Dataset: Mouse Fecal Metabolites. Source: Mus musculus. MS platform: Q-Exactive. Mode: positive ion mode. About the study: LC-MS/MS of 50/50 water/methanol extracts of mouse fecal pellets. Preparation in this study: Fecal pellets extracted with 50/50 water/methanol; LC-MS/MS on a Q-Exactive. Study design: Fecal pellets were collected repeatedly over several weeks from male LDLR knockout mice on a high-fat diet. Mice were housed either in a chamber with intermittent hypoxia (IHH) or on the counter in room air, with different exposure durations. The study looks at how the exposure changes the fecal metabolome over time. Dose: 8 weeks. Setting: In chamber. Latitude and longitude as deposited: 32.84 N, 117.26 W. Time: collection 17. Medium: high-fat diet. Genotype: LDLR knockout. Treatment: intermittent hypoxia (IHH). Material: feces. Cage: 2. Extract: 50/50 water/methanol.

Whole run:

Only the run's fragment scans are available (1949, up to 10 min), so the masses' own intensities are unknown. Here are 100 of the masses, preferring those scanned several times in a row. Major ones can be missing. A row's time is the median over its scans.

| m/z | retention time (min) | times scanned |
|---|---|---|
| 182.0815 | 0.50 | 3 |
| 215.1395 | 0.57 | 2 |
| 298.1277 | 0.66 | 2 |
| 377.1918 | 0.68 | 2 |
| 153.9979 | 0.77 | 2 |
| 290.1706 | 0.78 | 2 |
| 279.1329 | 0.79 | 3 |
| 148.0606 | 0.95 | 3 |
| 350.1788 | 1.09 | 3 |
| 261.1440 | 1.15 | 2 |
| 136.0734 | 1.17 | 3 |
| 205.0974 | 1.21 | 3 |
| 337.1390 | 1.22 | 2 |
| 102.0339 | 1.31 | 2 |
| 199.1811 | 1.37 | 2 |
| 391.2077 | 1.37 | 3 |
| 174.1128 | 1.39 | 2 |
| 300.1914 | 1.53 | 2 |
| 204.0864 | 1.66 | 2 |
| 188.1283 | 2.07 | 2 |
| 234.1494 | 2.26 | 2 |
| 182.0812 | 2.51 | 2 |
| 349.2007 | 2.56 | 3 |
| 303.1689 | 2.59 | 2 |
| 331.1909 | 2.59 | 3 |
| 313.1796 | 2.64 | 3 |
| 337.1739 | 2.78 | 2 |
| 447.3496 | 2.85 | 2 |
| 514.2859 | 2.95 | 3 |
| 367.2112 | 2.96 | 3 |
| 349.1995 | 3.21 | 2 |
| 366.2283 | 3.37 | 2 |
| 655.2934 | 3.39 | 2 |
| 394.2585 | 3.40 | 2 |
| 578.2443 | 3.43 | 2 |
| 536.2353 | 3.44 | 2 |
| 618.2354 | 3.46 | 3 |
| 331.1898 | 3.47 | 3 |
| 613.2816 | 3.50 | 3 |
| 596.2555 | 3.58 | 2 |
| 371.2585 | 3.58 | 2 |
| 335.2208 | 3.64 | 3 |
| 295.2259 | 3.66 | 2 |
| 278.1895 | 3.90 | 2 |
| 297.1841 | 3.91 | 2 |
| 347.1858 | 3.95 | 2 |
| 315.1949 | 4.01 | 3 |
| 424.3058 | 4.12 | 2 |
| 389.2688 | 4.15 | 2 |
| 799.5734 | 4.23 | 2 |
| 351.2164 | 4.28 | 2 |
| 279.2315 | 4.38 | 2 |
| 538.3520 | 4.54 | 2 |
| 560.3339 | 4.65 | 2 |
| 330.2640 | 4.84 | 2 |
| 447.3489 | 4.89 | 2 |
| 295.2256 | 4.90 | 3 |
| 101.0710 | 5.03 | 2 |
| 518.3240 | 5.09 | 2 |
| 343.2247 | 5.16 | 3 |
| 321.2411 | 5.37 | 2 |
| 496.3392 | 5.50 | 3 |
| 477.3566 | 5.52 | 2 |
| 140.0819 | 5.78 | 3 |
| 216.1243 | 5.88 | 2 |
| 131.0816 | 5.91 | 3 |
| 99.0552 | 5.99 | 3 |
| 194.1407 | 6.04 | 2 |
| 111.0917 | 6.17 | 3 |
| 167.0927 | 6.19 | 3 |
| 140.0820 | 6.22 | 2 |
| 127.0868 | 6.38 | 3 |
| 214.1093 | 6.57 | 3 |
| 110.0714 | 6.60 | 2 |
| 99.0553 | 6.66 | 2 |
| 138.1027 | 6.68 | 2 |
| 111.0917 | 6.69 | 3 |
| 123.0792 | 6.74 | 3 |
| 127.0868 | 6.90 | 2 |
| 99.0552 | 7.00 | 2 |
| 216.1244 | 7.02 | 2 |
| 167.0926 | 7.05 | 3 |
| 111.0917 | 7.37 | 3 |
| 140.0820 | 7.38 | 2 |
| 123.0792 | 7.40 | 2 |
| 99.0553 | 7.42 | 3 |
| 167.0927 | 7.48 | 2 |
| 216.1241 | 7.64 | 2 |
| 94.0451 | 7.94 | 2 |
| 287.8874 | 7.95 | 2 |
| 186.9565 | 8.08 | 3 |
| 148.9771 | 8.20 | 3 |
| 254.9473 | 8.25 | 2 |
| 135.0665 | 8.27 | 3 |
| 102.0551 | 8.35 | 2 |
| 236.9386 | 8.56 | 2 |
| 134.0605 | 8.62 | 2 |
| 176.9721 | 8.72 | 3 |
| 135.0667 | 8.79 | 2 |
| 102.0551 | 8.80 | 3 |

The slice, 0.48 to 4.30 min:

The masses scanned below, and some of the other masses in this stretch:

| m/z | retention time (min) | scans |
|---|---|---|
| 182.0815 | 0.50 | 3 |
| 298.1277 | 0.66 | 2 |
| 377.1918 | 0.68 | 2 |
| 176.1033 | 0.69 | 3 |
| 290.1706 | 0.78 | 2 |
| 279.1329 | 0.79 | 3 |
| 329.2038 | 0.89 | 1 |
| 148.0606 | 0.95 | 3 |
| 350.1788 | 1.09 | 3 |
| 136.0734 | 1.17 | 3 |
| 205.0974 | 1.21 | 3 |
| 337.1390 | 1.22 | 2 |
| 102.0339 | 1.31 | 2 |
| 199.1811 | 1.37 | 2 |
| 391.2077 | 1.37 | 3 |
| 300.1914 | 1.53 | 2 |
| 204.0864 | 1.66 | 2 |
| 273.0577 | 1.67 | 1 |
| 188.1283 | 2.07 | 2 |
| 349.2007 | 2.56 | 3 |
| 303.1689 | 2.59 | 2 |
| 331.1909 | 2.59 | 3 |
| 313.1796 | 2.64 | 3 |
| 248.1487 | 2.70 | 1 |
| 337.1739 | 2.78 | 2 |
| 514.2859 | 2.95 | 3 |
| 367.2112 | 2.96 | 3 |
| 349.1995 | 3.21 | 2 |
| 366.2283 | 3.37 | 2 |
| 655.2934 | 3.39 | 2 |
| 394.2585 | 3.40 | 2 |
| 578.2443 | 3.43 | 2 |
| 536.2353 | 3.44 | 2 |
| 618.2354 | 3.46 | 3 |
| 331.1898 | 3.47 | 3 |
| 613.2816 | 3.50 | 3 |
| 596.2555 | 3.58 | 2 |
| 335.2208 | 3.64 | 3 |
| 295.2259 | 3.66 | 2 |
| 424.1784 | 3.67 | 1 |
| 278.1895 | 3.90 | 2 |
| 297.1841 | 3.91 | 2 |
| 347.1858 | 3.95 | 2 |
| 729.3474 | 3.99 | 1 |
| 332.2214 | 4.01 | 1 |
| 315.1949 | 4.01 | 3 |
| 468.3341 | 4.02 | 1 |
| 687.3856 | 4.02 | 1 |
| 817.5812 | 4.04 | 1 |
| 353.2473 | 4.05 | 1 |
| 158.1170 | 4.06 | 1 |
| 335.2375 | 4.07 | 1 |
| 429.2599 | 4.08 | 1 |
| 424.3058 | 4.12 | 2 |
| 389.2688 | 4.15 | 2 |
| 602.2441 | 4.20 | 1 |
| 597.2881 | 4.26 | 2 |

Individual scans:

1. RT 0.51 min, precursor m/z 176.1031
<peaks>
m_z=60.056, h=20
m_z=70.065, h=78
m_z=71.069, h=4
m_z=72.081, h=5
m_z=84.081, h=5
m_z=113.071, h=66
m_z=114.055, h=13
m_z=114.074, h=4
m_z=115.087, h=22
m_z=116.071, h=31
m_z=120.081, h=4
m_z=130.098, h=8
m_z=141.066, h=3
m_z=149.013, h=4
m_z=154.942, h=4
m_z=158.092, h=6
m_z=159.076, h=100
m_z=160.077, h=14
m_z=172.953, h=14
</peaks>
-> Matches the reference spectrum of Citrulline. Formula C6H13N3O3, ion [M+H]+, structure C(=O)(O)C(N)CCCNC(N)=O. Compound class: Organic acids and derivatives / Carboxylic acids and derivatives.
Peak formulas, by exact mass: 70.065 C4H8N+ | 113.071 C5H9N2O+ (loss of CH5NO2) | 114.055 C5H8NO2+ (loss of CH6N2O) | 115.087 C5H11N2O+ (loss of CH3NO2) | 116.071 C5H10NO2+ (piece *CCCC(N)C(=O)O) | 130.098 C5H12N3O+ (loss of CH2O2) | 141.066 C6H9N2O2+ (loss of H2O + NH3) | 159.076 C6H11N2O3+ (loss of NH3)

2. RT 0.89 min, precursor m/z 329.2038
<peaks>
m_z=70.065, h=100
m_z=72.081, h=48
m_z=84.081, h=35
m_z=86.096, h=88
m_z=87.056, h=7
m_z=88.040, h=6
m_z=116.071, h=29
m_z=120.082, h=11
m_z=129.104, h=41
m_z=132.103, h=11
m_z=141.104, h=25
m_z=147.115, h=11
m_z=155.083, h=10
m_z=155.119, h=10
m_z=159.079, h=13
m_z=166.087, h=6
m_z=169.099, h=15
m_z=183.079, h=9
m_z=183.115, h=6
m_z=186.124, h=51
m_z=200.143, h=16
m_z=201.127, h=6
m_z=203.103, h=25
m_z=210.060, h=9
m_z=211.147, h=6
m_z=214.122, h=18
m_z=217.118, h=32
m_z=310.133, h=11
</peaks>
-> By mass alone: 132.103 C6H14NO2+, 116.071 C5H10NO2+, 88.040 C3H6NO2+, 87.056 C3H7N2O+, 86.096 C5H12N+, 84.081 C5H10N+, 72.081 C4H10N+, 70.065 C4H8N+.

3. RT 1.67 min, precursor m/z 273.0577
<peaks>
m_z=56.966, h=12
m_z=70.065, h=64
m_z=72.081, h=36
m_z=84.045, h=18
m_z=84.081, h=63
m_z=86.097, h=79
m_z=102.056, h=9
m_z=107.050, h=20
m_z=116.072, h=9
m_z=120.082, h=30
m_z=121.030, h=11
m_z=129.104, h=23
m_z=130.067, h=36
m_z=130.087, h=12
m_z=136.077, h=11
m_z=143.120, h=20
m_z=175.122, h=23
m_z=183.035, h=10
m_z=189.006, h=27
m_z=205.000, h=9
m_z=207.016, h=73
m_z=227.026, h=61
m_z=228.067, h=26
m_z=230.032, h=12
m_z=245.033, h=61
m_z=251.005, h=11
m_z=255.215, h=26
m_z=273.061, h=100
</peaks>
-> By mass alone: 107.050 C7H7O+, 72.081 C4H10N+, 70.065 C4H8N+.

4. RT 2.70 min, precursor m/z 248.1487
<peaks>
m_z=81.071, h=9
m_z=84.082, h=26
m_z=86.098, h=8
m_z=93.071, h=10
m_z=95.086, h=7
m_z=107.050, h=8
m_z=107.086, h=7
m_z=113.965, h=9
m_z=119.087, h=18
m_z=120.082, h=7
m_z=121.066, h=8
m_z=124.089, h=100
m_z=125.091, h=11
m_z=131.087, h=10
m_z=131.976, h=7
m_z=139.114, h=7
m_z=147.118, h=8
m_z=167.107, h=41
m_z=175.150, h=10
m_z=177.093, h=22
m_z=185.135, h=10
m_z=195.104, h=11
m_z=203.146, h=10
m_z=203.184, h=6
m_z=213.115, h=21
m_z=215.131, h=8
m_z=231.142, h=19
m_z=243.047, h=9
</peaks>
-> Composition C11H22NO5+; not identified further. A better scan would help confirm this.
Peak formulas, by exact mass: 81.071 C6H9+ | 93.071 C7H9+ | 95.086 C7H11+ | 107.050 C7H7O+ | 107.086 C8H11+ | 119.087 C9H11+ | 167.107 C10H15O2+

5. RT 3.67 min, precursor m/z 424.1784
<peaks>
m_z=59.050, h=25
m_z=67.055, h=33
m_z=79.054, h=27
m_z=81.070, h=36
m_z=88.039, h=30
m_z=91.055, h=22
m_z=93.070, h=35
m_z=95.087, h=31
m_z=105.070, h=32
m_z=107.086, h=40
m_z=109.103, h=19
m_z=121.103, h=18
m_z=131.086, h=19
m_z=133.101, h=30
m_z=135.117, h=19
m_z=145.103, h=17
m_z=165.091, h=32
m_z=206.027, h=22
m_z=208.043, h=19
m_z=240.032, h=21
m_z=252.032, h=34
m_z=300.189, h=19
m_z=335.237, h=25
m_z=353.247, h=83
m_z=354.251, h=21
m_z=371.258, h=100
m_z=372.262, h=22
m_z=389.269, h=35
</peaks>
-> By mass alone: 135.117 C10H15+, 133.101 C10H13+, 131.086 C10H11+, 107.086 C8H11+, 105.070 C8H9+, 95.087 C7H11+, 93.070 C7H9+, 91.055 C7H7+, 88.039 C3H6NO2+, 81.070 C6H9+, 79.054 C6H7+, 67.055 C5H7+, 59.050 C3H7O+.

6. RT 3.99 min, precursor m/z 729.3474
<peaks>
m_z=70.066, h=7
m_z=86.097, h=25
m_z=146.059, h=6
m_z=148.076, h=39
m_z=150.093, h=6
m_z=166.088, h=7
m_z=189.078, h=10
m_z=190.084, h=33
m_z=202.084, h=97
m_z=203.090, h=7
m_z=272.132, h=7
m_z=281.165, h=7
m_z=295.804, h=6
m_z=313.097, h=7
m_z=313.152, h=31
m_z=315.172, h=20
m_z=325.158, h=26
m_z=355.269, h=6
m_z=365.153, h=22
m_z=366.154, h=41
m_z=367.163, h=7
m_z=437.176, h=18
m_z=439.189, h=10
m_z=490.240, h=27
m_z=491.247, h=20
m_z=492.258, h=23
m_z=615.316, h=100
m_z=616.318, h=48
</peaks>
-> By mass alone: 86.097 C5H12N+, 70.066 C4H8N+.

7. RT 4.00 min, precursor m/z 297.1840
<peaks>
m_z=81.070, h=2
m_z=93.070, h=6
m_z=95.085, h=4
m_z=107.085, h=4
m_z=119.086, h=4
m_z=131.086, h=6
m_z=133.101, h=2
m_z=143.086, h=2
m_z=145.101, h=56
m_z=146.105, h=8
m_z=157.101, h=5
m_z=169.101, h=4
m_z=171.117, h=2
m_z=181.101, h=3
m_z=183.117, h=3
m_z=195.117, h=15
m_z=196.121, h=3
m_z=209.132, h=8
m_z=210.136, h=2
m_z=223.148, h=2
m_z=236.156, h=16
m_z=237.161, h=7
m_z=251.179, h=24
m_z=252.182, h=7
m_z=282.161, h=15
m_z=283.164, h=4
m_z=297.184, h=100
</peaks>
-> Composition C20H25O2+; not identified further. Class: Prenol lipids.
Peak formulas, by exact mass: 93.070 C7H9+ | 95.085 C7H11+ | 107.085 C8H11+ | 119.086 C9H11+ | 131.086 C10H11+ | 133.101 C10H13+ | 145.101 C11H13+ | 157.101 C12H13+ | 169.101 C13H13+ | 181.101 C14H13+ | 183.117 C14H15+ | 195.117 C15H15+ | 209.132 C16H17+ (loss of C4H8O2) | 223.148 C17H19+ (loss of C3H6O2) | 236.156 C18H20+• | 251.179 C19H23+ (loss of CH2O2) | 282.161 C19H22O2+• | 297.184 C20H25O2+ precursor

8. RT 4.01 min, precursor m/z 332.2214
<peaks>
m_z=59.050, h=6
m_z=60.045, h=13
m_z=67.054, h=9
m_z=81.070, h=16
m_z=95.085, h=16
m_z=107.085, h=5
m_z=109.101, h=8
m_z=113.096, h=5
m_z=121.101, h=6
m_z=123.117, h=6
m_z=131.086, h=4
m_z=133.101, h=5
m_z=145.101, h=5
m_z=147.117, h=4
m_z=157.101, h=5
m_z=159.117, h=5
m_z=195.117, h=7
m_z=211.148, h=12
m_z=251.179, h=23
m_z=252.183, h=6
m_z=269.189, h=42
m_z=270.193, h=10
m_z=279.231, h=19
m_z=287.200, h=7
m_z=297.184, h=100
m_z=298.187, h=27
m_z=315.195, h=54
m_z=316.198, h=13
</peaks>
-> Ion C20H30NO3+, likely [M+NH4]+ of C20H26O3; structure open.
Peak formulas, by exact mass: 59.050 C3H7O+ | 67.054 C5H7+ | 81.070 C6H9+ | 95.085 C7H11+ | 107.085 C8H11+ | 109.101 C8H13+ | 113.096 C7H13O+ | 121.101 C9H13+ | 123.117 C9H15+ | 131.086 C10H11+ | 133.101 C10H13+ | 145.101 C11H13+ | 147.117 C11H15+ | 157.101 C12H13+ | 159.117 C12H15+ | 211.148 C16H19+ | 251.179 C19H23+ | 269.189 C19H25O+ (loss of CH5NO2) | 287.200 C19H27O2+ (loss of CH3NO) | 297.184 C20H25O2+ (loss of H2O + NH3) | 315.195 C20H27O3+ (loss of NH3)

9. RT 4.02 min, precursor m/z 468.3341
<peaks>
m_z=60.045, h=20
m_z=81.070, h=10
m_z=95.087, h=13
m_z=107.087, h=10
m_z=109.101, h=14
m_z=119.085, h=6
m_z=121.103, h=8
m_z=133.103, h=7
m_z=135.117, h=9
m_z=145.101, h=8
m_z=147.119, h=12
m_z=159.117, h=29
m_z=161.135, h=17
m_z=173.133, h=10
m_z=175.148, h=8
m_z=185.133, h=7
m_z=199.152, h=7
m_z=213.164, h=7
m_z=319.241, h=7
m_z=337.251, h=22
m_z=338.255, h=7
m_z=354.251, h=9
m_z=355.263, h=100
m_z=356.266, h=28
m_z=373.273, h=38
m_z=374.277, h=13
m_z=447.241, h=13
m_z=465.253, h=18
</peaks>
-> Ion C26H46NO6+, likely [M+NH4]+ of C26H42O6; structure open. Class: Steroids and steroid derivatives.
Peak formulas, by exact mass: 81.070 C6H9+ | 95.087 C7H11+ | 107.087 C8H11+ | 109.101 C8H13+ | 119.085 C9H11+ | 135.117 C10H15+ | 145.101 C11H13+ | 159.117 C12H15+ | 173.133 C13H17+ | 175.148 C13H19+ | 185.133 C14H17+ | 213.164 C16H21+ | 319.241 C24H31+ | 337.251 C24H33O+ | 355.263 C24H35O2+ | 373.273 C24H37O3+

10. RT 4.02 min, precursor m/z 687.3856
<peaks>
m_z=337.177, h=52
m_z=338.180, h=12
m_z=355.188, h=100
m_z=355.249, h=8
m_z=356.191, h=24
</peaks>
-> Composition C40H56NaO8+; not identified further.
Peak formulas, by exact mass: 337.177 C20H26NaO3+ | 355.249 C20H35O5+

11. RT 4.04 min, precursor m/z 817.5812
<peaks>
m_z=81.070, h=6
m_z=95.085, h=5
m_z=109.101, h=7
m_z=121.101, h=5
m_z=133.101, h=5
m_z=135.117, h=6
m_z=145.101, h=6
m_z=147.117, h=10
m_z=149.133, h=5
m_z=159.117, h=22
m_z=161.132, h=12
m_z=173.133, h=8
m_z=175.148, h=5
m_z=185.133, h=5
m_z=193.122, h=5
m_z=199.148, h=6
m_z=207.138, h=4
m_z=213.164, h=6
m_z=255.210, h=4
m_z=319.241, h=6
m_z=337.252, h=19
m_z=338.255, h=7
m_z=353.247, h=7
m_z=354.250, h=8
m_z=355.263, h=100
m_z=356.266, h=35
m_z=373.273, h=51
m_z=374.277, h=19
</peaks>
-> Composition C48H81O10+; not identified further. Class: Steroids and steroid derivatives.
Peak formulas, by exact mass: 81.070 C6H9+ | 95.085 C7H11+ | 109.101 C8H13+ | 121.101 C9H13+ | 133.101 C10H13+ | 135.117 C10H15+ | 145.101 C11H13+ | 147.117 C11H15+ | 149.133 C11H17+ | 159.117 C12H15+ | 161.132 C12H17+ | 173.133 C13H17+ | 175.148 C13H19+ | 185.133 C14H17+ | 193.122 C12H17O2+ | 199.148 C15H19+ | 207.138 C13H19O2+ | 213.164 C16H21+ | 255.210 C19H27+ | 319.241 C24H31+ | 337.252 C24H33O+ | 353.247 C24H33O2+ | 355.263 C24H35O2+ | 373.273 C24H37O3+

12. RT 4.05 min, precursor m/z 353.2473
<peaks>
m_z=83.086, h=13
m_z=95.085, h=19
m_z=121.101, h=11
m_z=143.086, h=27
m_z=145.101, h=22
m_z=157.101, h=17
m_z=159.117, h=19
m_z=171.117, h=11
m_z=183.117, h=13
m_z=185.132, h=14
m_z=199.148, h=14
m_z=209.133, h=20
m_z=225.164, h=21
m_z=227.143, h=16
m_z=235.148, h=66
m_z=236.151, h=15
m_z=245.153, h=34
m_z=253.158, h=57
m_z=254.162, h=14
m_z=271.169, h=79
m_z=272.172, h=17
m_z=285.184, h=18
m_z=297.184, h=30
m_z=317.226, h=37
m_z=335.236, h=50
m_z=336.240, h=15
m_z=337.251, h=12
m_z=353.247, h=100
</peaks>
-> Composition C24H33O2+; not identified further. Class: Steroids and steroid derivatives.
Peak formulas, by exact mass: 83.086 C6H11+ | 95.085 C7H11+ | 121.101 C9H13+ | 143.086 C11H11+ | 145.101 C11H13+ | 157.101 C12H13+ | 159.117 C12H15+ | 171.117 C13H15+ | 183.117 C14H15+ | 185.132 C14H17+ | 199.148 C15H19+ | 209.133 C16H17+ | 225.164 C17H21+ | 227.143 C16H19O+ | 235.148 C18H19+ | 245.153 C16H21O2+ | 253.158 C18H21O+ | 271.169 C18H23O2+ (loss of C6H10) | 285.184 C19H25O2+ (loss of C5H8) | 297.184 C20H25O2+ (loss of C4H8) | 317.226 C24H29+ (loss of 2 H2O) | 335.236 C24H31O+ (loss of H2O) | 353.247 C24H33O2+ precursor

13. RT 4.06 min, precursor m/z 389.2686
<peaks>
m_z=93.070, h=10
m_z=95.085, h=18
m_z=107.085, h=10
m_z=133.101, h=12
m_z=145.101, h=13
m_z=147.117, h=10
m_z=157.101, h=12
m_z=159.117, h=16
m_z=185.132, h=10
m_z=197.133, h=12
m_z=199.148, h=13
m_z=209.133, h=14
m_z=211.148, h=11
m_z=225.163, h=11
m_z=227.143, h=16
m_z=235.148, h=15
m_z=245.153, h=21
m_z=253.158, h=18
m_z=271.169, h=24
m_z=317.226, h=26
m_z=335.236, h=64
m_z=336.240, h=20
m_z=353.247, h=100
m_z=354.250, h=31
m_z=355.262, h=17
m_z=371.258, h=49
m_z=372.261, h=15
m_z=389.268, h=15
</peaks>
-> Composition C24H37O4+; not identified further. Class: Steroids and steroid derivatives.
Peak formulas, by exact mass: 93.070 C7H9+ | 95.085 C7H11+ | 107.085 C8H11+ | 133.101 C10H13+ | 145.101 C11H13+ | 147.117 C11H15+ | 157.101 C12H13+ | 159.117 C12H15+ | 185.132 C14H17+ | 197.133 C15H17+ | 199.148 C15H19+ | 209.133 C16H17+ | 211.148 C16H19+ | 225.163 C17H21+ | 227.143 C16H19O+ | 245.153 C16H21O2+ | 271.169 C18H23O2+ | 317.226 C24H29+ | 335.236 C24H31O+ (loss of 3 H2O) | 353.247 C24H33O2+ (loss of 2 H2O) | 371.258 C24H35O3+ (loss of H2O) | 389.268 C24H37O4+ precursor

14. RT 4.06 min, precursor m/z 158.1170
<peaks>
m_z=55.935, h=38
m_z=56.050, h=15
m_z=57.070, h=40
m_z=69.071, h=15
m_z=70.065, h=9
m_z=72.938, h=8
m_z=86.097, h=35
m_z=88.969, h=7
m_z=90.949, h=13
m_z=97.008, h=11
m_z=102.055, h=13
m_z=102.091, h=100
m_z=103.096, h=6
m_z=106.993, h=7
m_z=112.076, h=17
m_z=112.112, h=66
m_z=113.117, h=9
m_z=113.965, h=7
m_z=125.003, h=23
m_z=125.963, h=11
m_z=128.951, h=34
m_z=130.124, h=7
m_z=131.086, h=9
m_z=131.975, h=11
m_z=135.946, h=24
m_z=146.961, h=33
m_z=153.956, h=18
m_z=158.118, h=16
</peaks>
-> Composition C8H16NO2+; not identified further.
Peak formulas, by exact mass: 56.050 C3H6N+ | 57.070 C4H9+ | 69.071 C5H9+ (loss of C3H7NO2) | 70.065 C4H8N+ (loss of C4H8O2) | 86.097 C5H12N+ (loss of C3H4O2) | 102.055 C4H8NO2+ (loss of C4H8) | 102.091 C5H12NO+ (loss of C3H4O) | 112.076 C6H10NO+ (loss of C2H6O) | 112.112 C7H14N+ (loss of CH2O2) | 158.118 C8H16NO2+ precursor

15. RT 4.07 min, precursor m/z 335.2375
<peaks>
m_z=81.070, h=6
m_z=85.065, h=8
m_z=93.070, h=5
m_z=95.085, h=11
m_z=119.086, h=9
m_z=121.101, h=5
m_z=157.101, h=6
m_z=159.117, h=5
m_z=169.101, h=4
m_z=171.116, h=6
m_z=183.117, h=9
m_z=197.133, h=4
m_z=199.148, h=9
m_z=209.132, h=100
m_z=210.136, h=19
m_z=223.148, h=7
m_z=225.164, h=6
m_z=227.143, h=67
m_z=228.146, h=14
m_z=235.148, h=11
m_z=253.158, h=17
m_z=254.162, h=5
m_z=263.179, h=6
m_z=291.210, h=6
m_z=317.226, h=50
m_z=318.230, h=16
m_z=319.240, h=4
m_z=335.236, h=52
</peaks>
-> Best ion formula, uncertain: C24H31O+.
Peak formulas, by exact mass: 81.070 C6H9+ | 85.065 C5H9O+ | 93.070 C7H9+ | 95.085 C7H11+ | 119.086 C9H11+ | 121.101 C9H13+ | 157.101 C12H13+ | 159.117 C12H15+ | 169.101 C13H13+ | 171.116 C13H15+ | 183.117 C14H15+ | 197.133 C15H17+ | 199.148 C15H19+ | 209.132 C16H17+ | 223.148 C17H19+ | 225.164 C17H21+ | 227.143 C16H19O+ | 235.148 C18H19+ | 253.158 C18H21O+ (loss of C6H10) | 263.179 C20H23+ (loss of C4H8O) | 291.210 C22H27+ (loss of C2H4O) | 317.226 C24H29+ (loss of H2O) | 335.236 C24H31O+ precursor

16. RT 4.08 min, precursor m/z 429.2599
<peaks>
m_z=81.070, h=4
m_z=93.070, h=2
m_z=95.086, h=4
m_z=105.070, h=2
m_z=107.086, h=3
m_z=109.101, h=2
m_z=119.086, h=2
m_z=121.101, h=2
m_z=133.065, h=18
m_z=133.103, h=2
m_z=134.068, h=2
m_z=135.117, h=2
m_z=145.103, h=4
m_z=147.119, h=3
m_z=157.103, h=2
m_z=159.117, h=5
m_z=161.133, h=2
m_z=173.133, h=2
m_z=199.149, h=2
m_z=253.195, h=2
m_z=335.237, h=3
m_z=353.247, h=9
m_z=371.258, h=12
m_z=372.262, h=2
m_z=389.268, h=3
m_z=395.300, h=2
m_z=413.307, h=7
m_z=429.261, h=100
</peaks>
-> Ion C24H38NaO5+, likely [M+Na]+ of C24H38O5; structure open. Class: Steroids and steroid derivatives.
Possible structures for C24H38O5 [M+Na]+ (probability): 9% 3alpha,6beta,7beta-Trihydroxy-5beta-chol-22-en-24-oic Acid, CC(C=CC(=O)O)C1CCC2C3C(O)C(O)C4CC(O)CCC4(C)C3CCC12C | 9% 7-Ketodeoxycholic acid, CC(CCC(=O)O)C1CCC2C3C(=O)CC4CC(O)CCC4(C)C3CC(O)C12C | 82% not listed
Peak formulas, by exact mass: 81.070 C6H9+ | 93.070 C7H9+ | 95.086 C7H11+ | 105.070 C8H9+ | 107.086 C8H11+ | 109.101 C8H13+ | 119.086 C9H11+ | 121.101 C9H13+ | 133.065 C9H9O+ | 135.117 C10H15+ | 159.117 C12H15+ | 161.133 C12H17+ | 173.133 C13H17+ | 199.149 C15H19+ | 253.195 C19H25+ | 429.261 C24H38NaO5+ precursor

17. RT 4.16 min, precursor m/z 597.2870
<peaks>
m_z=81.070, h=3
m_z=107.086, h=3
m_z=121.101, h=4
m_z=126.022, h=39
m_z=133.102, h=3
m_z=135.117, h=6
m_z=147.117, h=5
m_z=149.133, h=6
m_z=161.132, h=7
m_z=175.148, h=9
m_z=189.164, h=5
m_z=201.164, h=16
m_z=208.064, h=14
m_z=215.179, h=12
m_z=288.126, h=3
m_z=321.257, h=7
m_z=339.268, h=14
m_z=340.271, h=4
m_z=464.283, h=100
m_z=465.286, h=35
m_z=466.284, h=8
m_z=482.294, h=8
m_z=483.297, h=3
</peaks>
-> [M+NH4]+ of C26H45NO9S2: Taurochenodeoxycholic acid 3-sulfate, CC(CCC(=O)NCCS(=O)(=O)O)C1CCC2C3C(O)CC4CC(OS(=O)(=O)O)CCC4(C)C3CCC12C, or an isomer much like it. Class: Steroids and steroid derivatives.
Possible structures for C26H45NO9S2 [M+NH4]+ (probability): 38% Taurochenodeoxycholic acid 3-sulfate, CC(CCC(=O)NCCS(=O)(=O)O)C1CCC2C3C(O)CC4CC(OS(=O)(=O)O)CCC4(C)C3CCC12C | 12% Taurochenodeoxycholic acid 7-sulfate, CC(CCC(=O)NCCS(=O)(=O)O)C1CCC2C3C(OS(=O)(=O)O)CC4CC(O)CCC4(C)C3CCC12C | 9% taurodeoxycholic acid 3-sulfate, CC(CCC(=O)NCCS(=O)(=O)O)C1CCC2C3CCC4CC(OS(=O)(=O)O)CCC4(C)C3CC(O)C12C | 41% not listed
Peak formulas, by exact mass: 126.022 C2H8NO3S+ | 135.117 C10H15+ | 147.117 C11H15+ | 149.133 C11H17+ | 161.132 C12H17+ | 175.148 C13H19+ | 189.164 C14H21+ | 201.164 C15H21+ | 208.064 C7H14NO4S+ | 215.179 C16H23+ | 339.268 C24H35O+ | 466.284 C22H44NO7S+ | 482.294 C23H48NO5S2+

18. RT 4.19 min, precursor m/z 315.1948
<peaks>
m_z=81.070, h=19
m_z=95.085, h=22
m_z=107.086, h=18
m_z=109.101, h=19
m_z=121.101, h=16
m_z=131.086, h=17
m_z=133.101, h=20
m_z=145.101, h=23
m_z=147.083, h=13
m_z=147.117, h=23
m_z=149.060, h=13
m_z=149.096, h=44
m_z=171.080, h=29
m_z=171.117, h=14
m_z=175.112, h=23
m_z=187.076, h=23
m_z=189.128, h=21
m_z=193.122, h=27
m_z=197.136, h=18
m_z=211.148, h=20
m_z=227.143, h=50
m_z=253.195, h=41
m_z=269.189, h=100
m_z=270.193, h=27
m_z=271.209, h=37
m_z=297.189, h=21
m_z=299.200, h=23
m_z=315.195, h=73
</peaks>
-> Elutes with scan 8, and together they fit one molecule, C20H26O3, as [M+NH4]+ there and [M+H]+ here. The ion is then C20H27O3+.
Peak formulas, by exact mass: 81.070 C6H9+ | 95.085 C7H11+ | 107.086 C8H11+ | 109.101 C8H13+ | 121.101 C9H13+ | 131.086 C10H11+ | 133.101 C10H13+ | 145.101 C11H13+ | 147.117 C11H15+ | 149.096 C10H13O+ | 171.117 C13H15+ | 175.112 C12H15O+ | 189.128 C13H17O+ | 211.148 C16H19+ | 227.143 C16H19O+ (loss of C4H8O2) | 253.195 C19H25+ (loss of CH2O3) | 269.189 C19H25O+ (loss of CH2O2) | 315.195 C20H27O3+ precursor

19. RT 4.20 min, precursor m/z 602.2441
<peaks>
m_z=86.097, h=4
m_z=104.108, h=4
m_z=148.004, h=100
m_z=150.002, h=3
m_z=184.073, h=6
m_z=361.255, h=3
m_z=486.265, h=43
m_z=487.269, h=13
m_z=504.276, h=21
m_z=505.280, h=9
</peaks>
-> Elutes with scan 17, and the two masses fit one molecule, C26H45NO9S2, as [M+NH4]+ there and [M+Na]+ here. Without that clue: Level 2: C26H45NO9S2 | [M+Na]+ | OS(=O)(=O)OC1CCC2(C)C(CCC3C2CC(O)C2(C)C(C(C)CCC(=O)NCCS(=O)(=O)O)CCC32)C1 The isomer CC(CCC(=O)NCCS(=O)(=O)O)C1CCC2C3C(O)CC4CC(OS(=O)(=O)O)CCC4(C)C3CCC12C fits about as well.
Peak formulas, by exact mass: 504.276 C26H43NNaO5S+ (loss of H2O4S)

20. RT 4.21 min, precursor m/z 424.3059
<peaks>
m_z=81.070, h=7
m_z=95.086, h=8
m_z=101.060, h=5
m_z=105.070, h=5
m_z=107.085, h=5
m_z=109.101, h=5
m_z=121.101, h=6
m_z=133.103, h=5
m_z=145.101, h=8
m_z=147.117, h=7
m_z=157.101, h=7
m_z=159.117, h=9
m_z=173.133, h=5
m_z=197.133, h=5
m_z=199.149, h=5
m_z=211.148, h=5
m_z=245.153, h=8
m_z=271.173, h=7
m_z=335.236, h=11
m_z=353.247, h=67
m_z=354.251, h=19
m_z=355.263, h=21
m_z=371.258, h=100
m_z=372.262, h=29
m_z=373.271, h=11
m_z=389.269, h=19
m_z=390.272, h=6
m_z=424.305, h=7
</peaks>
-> Comes out with scan 16, and the two masses fit one molecule, C24H38O5, as [M+Na]+ there and [M+NH4]+ here. Likely 3-Dehydrocholic acid, CC(CCC(=O)O)C1CCC2C3C(O)CC4CC(=O)CCC4(C)C3CC(O)C12C or a close isomer (C24H38O5, [M+NH4]+). Class: Steroids and steroid derivatives.
Possible structures for C24H38O5 [M+NH4]+ (probability): 38% 3-Dehydrocholic acid, CC(CCC(=O)O)C1CCC2C3C(O)CC4CC(=O)CCC4(C)C3CC(O)C12C | 62% not listed
Peak formulas, by exact mass: 81.070 C6H9+ | 95.086 C7H11+ | 101.060 C5H9O2+ | 105.070 C8H9+ | 107.085 C8H11+ | 109.101 C8H13+ | 121.101 C9H13+ | 145.101 C11H13+ | 147.117 C11H15+ | 157.101 C12H13+ | 159.117 C12H15+ | 173.133 C13H17+ | 197.133 C15H17+ | 199.149 C15H19+ | 211.148 C16H19+ | 335.236 C24H31O+ | 353.247 C24H33O2+ | 371.258 C24H35O3+ (loss of 2 H2O + NH3) | 389.269 C24H37O4+ (loss of H2O + NH3) | 424.305 C24H42NO5+ precursor

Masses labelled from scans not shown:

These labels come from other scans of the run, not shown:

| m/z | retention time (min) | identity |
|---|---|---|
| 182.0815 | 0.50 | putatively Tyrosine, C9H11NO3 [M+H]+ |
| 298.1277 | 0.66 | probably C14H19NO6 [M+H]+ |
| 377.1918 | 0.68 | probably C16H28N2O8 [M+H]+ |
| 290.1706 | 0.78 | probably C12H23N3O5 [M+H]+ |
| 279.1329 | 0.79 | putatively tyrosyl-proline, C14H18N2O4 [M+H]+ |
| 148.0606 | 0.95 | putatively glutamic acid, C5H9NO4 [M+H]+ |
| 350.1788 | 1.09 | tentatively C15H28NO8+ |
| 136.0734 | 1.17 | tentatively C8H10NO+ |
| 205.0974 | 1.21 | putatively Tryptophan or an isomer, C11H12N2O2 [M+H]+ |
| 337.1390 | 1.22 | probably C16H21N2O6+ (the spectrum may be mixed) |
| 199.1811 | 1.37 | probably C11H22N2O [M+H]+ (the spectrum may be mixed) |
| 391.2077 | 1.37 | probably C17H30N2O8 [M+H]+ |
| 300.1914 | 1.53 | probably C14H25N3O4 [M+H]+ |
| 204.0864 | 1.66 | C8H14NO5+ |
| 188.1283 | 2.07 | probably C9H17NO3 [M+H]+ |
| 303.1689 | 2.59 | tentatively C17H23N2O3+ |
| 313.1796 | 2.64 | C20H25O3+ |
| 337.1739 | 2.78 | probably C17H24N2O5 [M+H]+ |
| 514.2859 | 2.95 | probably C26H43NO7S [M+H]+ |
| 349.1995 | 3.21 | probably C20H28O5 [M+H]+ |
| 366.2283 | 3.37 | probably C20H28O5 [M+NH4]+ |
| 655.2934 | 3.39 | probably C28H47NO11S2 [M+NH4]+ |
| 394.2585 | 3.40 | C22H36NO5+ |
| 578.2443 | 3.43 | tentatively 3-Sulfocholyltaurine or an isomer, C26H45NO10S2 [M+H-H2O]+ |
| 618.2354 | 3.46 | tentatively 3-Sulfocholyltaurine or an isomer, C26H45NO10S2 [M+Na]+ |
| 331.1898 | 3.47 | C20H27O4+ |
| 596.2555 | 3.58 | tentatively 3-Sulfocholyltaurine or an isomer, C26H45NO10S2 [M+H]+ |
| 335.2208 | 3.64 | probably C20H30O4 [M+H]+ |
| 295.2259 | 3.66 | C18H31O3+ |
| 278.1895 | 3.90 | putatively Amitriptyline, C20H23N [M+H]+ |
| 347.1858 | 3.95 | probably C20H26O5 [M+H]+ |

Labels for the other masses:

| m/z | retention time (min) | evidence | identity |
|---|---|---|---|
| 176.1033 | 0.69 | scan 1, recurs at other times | putatively Citrulline, C6H13N3O3 [M+H]+ (perhaps background, or a peak's tail) |
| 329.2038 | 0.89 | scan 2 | unlabelled |
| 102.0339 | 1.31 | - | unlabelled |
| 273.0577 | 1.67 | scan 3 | unlabelled |
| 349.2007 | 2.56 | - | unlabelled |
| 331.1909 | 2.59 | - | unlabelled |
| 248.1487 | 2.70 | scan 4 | probably C11H22NO5+ |
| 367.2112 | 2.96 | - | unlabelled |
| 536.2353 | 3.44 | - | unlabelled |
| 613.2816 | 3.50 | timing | probably [M+NH4]+ of the molecule that gives 596.2555 (tentatively 3-Sulfocholyltaurine or an isomer) |
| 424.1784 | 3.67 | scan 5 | unlabelled |
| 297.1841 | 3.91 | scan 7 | C20H25O2+ |
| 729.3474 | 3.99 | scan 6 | unlabelled |
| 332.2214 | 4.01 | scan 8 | probably C20H26O3 [M+NH4]+ |
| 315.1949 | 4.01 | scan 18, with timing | probably [M+H]+ of the molecule that gives 332.2214 (C20H26O3) |
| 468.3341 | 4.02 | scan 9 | probably C26H42O6 [M+NH4]+ |
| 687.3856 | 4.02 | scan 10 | C40H56NaO8+ |
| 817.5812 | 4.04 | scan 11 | C48H81O10+ |
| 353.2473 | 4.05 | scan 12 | C24H33O2+ |
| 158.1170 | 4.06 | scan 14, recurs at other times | C8H16NO2+ (perhaps background, or a peak's tail) |
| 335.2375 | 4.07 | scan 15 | tentatively C24H31O+ |
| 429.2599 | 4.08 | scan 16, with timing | probably [M+Na]+ of the molecule that gives 424.3058 (likely 3-Dehydrocholic acid or an isomer) |
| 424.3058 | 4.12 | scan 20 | likely 3-Dehydrocholic acid or an isomer, C24H38O5 [M+NH4]+ |
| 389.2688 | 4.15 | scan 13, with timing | probably [M+H-H2O]+ of the molecule that gives 424.3058 (likely 3-Dehydrocholic acid or an isomer) |
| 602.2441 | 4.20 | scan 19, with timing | putatively CC(CCC(=O)NCCS(=O)(=O)O)C1CCC2C3CCC4CC(OS(=O)(=O)O)CCC4(C)C3CC(O)C12C or an isomer, C26H45NO9S2 [M+Na]+, though it may just be [M+Na]+ of the molecule that gives 597.2881 (Taurochenodeoxycholic acid 3-sulfate or an isomer) |
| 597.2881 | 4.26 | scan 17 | Taurochenodeoxycholic acid 3-sulfate or an isomer, C26H45NO9S2 [M+NH4]+ |

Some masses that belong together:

- At 3.58 min, 2 masses probably come from one molecule, tentatively 3-Sulfocholyltaurine or an isomer (C26H45NO10S2): 596.2555 [M+H]+ and 613.2816 [M+NH4]+.
- At 4.01 min, 2 masses probably come from one molecule, C20H26O3: 332.2214 [M+NH4]+ and 315.1949 [M+H]+.
- At 4.12 min, 3 masses probably come from one molecule, likely 3-Dehydrocholic acid or an isomer (C24H38O5): 424.3058 [M+NH4]+, 429.2599 [M+Na]+ and 389.2688 [M+H-H2O]+.